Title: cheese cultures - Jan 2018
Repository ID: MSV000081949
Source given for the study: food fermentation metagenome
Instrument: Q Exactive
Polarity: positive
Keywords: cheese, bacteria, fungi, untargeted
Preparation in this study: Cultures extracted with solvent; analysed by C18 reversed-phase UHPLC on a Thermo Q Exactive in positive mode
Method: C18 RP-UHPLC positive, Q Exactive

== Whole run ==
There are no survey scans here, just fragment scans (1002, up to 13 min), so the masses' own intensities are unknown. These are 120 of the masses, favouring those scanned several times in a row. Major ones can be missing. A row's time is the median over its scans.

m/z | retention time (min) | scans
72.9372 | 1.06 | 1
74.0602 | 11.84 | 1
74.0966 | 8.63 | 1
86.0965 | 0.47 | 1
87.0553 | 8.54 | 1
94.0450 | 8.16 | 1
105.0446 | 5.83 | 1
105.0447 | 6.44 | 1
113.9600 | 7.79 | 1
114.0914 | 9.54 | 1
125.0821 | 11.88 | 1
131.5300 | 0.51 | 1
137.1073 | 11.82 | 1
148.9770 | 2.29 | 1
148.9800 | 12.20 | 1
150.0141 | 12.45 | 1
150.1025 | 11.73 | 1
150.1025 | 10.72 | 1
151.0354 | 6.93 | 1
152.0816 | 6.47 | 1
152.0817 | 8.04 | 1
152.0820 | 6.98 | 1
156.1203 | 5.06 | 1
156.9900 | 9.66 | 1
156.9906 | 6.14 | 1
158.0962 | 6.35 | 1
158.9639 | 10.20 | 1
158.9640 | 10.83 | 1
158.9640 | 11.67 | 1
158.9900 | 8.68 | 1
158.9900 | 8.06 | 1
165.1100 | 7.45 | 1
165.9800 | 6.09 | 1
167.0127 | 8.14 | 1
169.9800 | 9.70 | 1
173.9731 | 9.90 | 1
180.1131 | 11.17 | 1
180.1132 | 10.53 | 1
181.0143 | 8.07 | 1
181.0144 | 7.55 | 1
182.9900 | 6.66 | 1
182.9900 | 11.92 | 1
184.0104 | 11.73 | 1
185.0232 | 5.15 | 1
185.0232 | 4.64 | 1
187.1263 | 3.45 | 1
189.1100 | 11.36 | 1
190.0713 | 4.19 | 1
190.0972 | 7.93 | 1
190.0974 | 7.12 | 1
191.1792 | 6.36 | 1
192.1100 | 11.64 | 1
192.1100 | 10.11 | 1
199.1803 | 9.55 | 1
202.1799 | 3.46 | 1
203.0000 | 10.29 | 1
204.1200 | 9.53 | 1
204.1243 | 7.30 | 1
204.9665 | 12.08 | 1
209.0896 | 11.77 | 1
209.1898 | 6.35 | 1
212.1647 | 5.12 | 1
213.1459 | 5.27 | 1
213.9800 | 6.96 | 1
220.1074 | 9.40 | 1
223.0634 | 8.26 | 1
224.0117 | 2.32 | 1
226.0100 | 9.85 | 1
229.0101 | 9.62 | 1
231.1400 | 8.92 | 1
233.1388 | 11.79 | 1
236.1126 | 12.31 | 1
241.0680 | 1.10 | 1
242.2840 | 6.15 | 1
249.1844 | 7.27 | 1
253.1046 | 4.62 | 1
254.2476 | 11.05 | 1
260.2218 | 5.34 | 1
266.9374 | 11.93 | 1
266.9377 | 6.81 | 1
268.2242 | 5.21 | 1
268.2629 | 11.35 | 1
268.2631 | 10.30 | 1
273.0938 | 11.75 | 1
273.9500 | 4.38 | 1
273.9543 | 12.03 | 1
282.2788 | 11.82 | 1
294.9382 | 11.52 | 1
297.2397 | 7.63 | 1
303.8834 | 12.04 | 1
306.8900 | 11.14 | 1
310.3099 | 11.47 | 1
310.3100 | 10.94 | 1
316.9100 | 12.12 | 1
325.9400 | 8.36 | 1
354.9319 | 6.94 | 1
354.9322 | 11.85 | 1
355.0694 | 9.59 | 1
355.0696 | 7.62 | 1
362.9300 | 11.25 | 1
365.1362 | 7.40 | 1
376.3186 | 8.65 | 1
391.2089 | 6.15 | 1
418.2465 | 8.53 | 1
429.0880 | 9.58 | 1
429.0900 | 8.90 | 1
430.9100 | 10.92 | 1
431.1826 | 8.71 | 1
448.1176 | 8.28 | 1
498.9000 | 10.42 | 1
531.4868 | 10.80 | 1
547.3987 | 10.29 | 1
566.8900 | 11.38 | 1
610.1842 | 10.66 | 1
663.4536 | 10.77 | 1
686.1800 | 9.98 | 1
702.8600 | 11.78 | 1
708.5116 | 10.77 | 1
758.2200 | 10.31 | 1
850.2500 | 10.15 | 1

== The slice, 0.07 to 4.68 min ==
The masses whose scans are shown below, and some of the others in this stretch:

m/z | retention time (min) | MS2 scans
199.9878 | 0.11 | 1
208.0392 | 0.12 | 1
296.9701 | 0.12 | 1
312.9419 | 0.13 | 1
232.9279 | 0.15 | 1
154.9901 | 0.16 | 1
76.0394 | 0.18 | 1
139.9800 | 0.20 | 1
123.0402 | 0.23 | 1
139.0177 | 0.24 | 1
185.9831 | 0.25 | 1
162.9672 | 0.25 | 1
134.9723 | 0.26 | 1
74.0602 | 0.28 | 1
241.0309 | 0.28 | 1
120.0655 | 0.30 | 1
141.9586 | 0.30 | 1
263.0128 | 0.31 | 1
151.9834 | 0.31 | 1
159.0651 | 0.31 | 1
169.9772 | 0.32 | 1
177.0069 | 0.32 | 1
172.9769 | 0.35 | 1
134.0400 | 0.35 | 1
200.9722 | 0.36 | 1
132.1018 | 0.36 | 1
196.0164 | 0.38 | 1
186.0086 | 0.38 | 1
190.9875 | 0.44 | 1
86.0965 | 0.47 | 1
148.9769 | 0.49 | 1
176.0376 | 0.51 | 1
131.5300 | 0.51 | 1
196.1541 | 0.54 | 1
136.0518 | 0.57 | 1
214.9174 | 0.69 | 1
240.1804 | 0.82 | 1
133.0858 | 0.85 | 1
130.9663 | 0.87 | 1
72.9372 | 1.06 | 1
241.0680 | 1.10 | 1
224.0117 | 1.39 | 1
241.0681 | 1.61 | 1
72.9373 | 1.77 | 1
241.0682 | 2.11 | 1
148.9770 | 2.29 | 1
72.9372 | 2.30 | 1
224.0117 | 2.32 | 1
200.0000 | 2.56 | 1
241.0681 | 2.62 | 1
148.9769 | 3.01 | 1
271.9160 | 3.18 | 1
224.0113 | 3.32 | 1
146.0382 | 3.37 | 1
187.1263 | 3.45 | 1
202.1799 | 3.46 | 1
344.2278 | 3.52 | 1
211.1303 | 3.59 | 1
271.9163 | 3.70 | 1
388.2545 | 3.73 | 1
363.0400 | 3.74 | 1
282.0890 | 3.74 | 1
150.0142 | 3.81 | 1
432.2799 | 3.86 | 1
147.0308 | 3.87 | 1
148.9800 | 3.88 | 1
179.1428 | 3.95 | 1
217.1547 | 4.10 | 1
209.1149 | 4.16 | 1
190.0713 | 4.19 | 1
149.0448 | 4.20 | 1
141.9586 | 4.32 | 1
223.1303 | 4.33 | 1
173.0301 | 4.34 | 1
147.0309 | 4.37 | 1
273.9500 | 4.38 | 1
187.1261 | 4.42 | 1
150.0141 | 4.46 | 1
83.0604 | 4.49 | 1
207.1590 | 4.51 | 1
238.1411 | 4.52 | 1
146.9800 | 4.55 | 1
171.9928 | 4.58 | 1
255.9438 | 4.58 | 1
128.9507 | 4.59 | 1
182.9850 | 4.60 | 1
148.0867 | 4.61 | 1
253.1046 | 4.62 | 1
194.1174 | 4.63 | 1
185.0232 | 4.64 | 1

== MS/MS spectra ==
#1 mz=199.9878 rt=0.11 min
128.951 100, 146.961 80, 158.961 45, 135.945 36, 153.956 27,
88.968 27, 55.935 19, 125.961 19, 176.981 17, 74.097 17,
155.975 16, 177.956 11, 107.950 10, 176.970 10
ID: Reads as inorganic or metal-containing ion.

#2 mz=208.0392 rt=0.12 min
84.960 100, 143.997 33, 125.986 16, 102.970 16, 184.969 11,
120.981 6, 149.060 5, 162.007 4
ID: Likely calcium adduct ion: CaC7H10N3O2+.

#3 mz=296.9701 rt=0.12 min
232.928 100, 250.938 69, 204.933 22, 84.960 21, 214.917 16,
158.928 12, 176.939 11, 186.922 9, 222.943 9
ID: Reads as inorganic or metal-containing ion.

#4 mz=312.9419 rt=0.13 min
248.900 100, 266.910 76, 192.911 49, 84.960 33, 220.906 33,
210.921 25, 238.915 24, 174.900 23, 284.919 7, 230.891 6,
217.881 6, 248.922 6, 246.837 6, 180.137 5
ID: Reads as inorganic or metal-containing ion.

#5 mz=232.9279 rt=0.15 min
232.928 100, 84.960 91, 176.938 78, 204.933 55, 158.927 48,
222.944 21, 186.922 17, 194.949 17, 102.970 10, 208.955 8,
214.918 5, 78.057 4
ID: Reads as inorganic or metal-containing ion.

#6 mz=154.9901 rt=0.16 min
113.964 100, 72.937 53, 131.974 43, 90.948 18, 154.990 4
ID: Reads as inorganic or metal-containing ion.

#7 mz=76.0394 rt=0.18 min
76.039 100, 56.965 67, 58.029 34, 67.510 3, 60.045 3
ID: Ion formula C2H6NO2+; adduct and structure open.

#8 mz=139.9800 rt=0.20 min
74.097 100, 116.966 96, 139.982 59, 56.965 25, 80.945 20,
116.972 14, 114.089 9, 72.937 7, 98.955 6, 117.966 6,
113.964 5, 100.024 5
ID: Reads as inorganic or metal-containing ion.

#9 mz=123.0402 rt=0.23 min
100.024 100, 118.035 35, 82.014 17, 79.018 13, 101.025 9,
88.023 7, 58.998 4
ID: Likely magnesium adduct ion: MgC4H7N2O+.

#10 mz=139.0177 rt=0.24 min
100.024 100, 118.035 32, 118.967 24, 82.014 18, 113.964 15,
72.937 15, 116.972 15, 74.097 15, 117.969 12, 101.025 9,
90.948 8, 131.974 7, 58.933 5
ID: Reads as inorganic or metal-containing ion. A better scan would help confirm this.

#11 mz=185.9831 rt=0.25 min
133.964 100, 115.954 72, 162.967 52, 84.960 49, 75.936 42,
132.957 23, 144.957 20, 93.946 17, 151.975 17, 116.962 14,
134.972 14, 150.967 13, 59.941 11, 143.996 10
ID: Reads as inorganic or metal-containing ion.

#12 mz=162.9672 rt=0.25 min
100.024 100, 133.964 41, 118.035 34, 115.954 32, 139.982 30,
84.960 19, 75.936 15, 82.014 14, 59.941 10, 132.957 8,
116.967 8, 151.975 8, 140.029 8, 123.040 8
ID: Reads as inorganic or metal-containing ion.

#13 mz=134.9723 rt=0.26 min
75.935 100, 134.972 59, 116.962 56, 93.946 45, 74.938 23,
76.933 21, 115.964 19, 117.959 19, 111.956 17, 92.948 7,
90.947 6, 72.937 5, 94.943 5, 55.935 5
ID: Reads as inorganic or metal-containing ion.

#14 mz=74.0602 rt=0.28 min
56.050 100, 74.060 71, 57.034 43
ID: Ion C3H8NO+, likely [M+H]+ of C3H7NO; structure open.
Annotated peaks:
- m/z 74.060 C3H8NO+ precursor
- m/z 57.034 C3H5O+ (NH3 lost)
- m/z 56.050 C3H6N+ (H2O lost)
Ranked candidates for C3H7NO [M+H]+:
- Aminoacetone, CC(=O)CN: 0.21
- Propanamide, CCC(N)=O: 0.04
- 3-Aminopropanal, NCCC=O: 0.03
- none of these: 0.72

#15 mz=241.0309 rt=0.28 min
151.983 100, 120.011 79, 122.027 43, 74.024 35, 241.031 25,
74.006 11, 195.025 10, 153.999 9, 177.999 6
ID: Cystine, C6H12N2O4S2, [M+H]+, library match (level 2). SMILES NC(CSSCC(N)C(=O)O)C(=O)O. (Carboxylic acids and derivatives).
Annotated peaks:
- m/z 241.031 C6H13N2O4S2+ precursor
- m/z 195.025 C5H11N2O2S2+ (CH2O2 lost)
- m/z 177.999 C5H8NO2S2+ (CH5NO2 lost)
- m/z 153.999 C3H8NO2S2+ (C3H5NO2 lost)
- m/z 151.983 C3H6NO2S2+ (C3H7NO2 lost)
- m/z 122.027 C3H8NO2S+
- m/z 120.011 C3H6NO2S+
- m/z 74.024 C2H4NO2+
- m/z 74.006 C2H4NS+

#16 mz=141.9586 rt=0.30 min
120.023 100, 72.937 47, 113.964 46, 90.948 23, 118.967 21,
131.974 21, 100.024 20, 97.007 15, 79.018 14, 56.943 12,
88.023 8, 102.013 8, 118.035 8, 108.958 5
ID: Reads as inorganic or metal-containing ion. A better scan would help confirm this.

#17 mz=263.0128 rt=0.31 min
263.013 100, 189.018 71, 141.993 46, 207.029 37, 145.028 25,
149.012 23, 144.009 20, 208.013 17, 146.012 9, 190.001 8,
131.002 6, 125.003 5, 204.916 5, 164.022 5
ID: Elutes with scan 15, and the two masses fit one molecule, C6H12N2O4S2, as [M+H]+ there and [M+Na]+ here. The ion is then C6H12N2NaO4S2+.

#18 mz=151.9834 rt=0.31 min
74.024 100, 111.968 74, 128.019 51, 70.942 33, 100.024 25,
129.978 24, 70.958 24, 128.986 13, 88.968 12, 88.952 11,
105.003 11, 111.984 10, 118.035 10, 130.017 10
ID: Ion formula C3H6NO2S2+; adduct and structure open. May be an in-source fragment. Much of the strong signal is not assigned to this ion.

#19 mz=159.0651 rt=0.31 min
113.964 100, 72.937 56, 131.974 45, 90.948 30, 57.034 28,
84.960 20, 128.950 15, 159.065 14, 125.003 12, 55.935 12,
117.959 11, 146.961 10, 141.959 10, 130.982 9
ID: Tentative composition C7H11O4+. The call may need more than this one scan. Much of the strong signal is not assigned to this ion.

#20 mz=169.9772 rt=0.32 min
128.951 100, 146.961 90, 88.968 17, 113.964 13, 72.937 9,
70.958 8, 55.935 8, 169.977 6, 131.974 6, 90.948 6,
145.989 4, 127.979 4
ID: Reads as inorganic or metal-containing ion.

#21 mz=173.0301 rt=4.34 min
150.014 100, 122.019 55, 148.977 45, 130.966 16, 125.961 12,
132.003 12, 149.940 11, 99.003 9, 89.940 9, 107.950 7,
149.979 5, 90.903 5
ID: Reads as inorganic or metal-containing ion.

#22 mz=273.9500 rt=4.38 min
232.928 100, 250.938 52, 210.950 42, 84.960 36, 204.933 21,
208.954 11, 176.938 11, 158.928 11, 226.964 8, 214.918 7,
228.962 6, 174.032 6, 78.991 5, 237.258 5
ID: Reads as inorganic or metal-containing ion.

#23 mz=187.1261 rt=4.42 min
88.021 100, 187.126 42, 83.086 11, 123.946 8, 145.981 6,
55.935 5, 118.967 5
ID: Tentatively 3-cyclohexyl-1,1-dimethylthiourea, CN(C)C(=S)NC1CCCCC1 (C9H18N2S, [M+H]+). A better scan would help confirm this.
Annotated peaks:
- m/z 187.126 C9H19N2S+ precursor
- m/z 88.021 C3H6NS+ (C6H13N lost)
- m/z 83.086 C6H11+
Ranked candidates for C9H18N2S [M+H]+:
- 3-cyclohexyl-1,1-dimethylthiourea, CN(C)C(=S)NC1CCCCC1: 0.53
- none of these: 0.47

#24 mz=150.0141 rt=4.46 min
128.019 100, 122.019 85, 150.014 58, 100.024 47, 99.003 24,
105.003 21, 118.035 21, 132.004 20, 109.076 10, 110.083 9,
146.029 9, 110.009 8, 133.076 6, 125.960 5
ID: Losses from the precursor: H2O to 132.004, CO to 122.019.

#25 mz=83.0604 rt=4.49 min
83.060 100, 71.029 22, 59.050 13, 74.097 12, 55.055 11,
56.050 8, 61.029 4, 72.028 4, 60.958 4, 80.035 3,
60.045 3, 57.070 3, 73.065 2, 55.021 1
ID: Ion formula C4H7N2+; adduct and structure open. A better scan would help confirm this.

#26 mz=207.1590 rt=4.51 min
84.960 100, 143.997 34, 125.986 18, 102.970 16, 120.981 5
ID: Tentative composition C10H23O4+. The call may need more than this one scan. Much of the strong signal is not assigned to this ion.

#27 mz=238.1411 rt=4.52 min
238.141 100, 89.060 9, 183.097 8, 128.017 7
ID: Tentative composition C11H21NNaO3+.

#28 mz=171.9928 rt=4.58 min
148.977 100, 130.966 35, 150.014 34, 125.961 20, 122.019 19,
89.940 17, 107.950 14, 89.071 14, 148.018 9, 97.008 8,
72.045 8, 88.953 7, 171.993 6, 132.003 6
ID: Reads as inorganic or metal-containing ion.

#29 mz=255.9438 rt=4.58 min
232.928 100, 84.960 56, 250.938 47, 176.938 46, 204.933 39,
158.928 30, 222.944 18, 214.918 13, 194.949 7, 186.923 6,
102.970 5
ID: Reads as inorganic or metal-containing ion.

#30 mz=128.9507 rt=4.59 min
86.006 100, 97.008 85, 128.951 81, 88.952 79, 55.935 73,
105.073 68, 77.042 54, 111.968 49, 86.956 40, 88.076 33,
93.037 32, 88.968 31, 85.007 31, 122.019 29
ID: Reads as inorganic or metal-containing ion. A better scan would help confirm this.

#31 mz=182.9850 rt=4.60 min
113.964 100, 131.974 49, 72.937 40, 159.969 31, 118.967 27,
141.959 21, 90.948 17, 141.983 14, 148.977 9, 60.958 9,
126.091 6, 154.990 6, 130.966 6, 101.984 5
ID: Reads as inorganic or metal-containing ion.

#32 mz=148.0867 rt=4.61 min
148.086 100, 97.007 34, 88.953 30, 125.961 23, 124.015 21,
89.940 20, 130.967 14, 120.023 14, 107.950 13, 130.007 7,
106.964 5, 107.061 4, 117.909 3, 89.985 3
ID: Tentative composition C8H10N3+. Another ion of the same compound would help confirm this. Much of the strong signal is not assigned to this ion.

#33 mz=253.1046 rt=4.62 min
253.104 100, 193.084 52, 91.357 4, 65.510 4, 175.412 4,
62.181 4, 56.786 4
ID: Ion formula C11H18NaO5+; adduct and structure open. A better scan would help confirm this.
Annotated peaks:
- m/z 253.104 C11H18NaO5+ precursor
- m/z 193.084 C9H14NaO3+ (C2H4O2 lost)

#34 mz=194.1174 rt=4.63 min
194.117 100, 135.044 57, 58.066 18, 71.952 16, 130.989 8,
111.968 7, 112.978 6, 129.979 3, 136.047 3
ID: Ion C11H16NO2+, likely [M]+ of C11H16NO2; structure open.
Annotated peaks:
- m/z 194.117 C11H16NO2+ precursor
- m/z 135.044 C8H7O2+ (C3H9N lost)
- m/z 58.066 C3H8N+
Ranked candidates for C11H16NO2 [M]+:
- (4-carboxyphenyl)methyl-trimethylazanium, C[N+](C)(C)Cc1ccc(C(=O)O)cc1: 0.48
- (3-carboxyphenyl)methyl-trimethylazanium, C[N+](C)(C)Cc1cccc(C(=O)O)c1: 0.03
- none of these: 0.49

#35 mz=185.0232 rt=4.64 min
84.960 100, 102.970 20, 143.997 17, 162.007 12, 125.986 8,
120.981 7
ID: Likely calcium adduct ion: CaC5H9N2O3+.

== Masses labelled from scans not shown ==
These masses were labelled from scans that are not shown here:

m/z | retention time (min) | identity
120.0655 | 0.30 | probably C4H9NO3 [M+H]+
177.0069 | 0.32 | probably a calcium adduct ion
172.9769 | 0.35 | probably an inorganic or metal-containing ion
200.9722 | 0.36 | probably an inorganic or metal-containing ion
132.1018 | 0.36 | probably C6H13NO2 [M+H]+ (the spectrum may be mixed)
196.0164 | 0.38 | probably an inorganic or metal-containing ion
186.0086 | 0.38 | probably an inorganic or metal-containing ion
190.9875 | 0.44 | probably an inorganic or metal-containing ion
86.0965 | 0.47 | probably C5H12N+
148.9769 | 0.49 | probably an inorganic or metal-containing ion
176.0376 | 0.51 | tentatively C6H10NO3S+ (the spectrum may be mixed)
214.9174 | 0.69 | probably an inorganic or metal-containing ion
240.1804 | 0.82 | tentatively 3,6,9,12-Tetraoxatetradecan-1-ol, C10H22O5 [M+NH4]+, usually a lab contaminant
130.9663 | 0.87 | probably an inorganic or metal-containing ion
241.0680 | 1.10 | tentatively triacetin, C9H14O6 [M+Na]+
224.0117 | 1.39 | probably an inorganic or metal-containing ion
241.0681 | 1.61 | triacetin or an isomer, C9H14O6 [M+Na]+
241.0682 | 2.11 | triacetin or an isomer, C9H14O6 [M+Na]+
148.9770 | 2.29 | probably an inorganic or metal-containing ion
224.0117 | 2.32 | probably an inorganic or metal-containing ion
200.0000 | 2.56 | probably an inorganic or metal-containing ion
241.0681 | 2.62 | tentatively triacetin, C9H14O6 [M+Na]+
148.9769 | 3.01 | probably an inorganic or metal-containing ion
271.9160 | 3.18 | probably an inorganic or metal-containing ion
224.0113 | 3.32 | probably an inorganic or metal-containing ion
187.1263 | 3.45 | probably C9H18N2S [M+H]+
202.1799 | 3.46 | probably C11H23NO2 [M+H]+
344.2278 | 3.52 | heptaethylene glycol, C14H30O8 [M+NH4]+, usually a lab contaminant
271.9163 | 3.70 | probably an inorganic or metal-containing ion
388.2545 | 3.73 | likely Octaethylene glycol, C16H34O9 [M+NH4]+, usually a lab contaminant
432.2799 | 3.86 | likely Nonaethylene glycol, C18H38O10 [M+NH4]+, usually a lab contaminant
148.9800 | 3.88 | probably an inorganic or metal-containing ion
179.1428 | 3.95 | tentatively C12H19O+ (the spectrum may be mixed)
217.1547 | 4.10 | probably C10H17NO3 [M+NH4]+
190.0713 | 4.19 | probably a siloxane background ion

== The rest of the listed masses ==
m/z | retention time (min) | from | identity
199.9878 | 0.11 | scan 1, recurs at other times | probably an inorganic or metal-containing ion (perhaps background, or a peak's tail)
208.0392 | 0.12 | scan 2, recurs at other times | probably a calcium adduct ion (perhaps background, or a peak's tail)
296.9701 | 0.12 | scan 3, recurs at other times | probably an inorganic or metal-containing ion (perhaps background, or a peak's tail)
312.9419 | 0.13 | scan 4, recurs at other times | probably an inorganic or metal-containing ion (perhaps background, or a peak's tail)
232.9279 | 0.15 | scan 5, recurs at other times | probably an inorganic or metal-containing ion (perhaps background, or a peak's tail)
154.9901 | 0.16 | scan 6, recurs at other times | probably an inorganic or metal-containing ion (perhaps background, or a peak's tail)
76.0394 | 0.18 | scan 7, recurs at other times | probably C2H6NO2+ (perhaps background, or a peak's tail)
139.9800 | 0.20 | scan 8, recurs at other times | probably an inorganic or metal-containing ion (perhaps background, or a peak's tail)
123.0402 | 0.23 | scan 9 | probably a magnesium adduct ion
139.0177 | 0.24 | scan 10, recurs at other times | probably an inorganic or metal-containing ion (perhaps background, or a peak's tail)
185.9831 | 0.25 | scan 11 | probably an inorganic or metal-containing ion
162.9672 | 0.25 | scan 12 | probably an inorganic or metal-containing ion
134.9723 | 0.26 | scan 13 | probably an inorganic or metal-containing ion
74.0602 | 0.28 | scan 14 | probably C3H7NO [M+H]+
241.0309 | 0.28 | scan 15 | putatively Cystine, C6H12N2O4S2 [M+H]+
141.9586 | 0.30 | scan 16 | probably an inorganic or metal-containing ion
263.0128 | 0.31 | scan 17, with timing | probably [M+Na]+ of the molecule that gives 241.0309 (putatively Cystine)
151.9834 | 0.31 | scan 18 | probably C3H6NO2S2+ (the spectrum may be mixed)
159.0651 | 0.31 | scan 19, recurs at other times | tentatively C7H11O4+ (the spectrum may be mixed) (perhaps background, or a peak's tail)
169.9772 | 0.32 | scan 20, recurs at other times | probably an inorganic or metal-containing ion (perhaps background, or a peak's tail)
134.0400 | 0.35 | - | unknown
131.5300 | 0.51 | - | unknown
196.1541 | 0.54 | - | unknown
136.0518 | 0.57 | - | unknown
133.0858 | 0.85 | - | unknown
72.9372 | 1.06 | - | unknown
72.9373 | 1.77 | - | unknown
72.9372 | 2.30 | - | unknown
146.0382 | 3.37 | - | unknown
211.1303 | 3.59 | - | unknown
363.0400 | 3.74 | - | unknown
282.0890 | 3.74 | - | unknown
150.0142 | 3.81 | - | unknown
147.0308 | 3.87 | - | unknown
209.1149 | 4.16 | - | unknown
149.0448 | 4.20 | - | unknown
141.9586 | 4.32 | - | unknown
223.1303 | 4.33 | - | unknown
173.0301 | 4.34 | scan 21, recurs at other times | probably an inorganic or metal-containing ion (perhaps background, or a peak's tail)
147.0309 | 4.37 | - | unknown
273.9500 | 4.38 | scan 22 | probably an inorganic or metal-containing ion
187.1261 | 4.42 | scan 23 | tentatively 3-cyclohexyl-1,1-dimethylthiourea, C9H18N2S [M+H]+
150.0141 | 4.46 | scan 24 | unknown
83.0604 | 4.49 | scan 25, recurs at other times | probably C4H7N2+ (perhaps background, or a peak's tail)
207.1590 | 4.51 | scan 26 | tentatively C10H23O4+ (the spectrum may be mixed)
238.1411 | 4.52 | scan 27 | tentatively C11H21NNaO3+
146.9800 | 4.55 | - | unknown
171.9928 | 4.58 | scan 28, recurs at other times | probably an inorganic or metal-containing ion (perhaps background, or a peak's tail)
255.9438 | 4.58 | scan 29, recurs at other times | probably an inorganic or metal-containing ion (perhaps background, or a peak's tail)
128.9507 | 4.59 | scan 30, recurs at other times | probably an inorganic or metal-containing ion (perhaps background, or a peak's tail)
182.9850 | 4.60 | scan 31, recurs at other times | probably an inorganic or metal-containing ion (perhaps background, or a peak's tail)
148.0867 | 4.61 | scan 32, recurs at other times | tentatively C8H10N3+ (the spectrum may be mixed) (perhaps background, or a peak's tail)
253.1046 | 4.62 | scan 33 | probably C11H18NaO5+
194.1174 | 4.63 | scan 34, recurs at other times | probably C11H16NO2 [M]+ (perhaps background, or a peak's tail)
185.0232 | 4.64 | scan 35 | probably a calcium adduct ion

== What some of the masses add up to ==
- At 0.28 min, 2 masses probably come from one molecule, putatively Cystine (C6H12N2O4S2): 241.0309 [M+H]+ and 263.0128 [M+Na]+.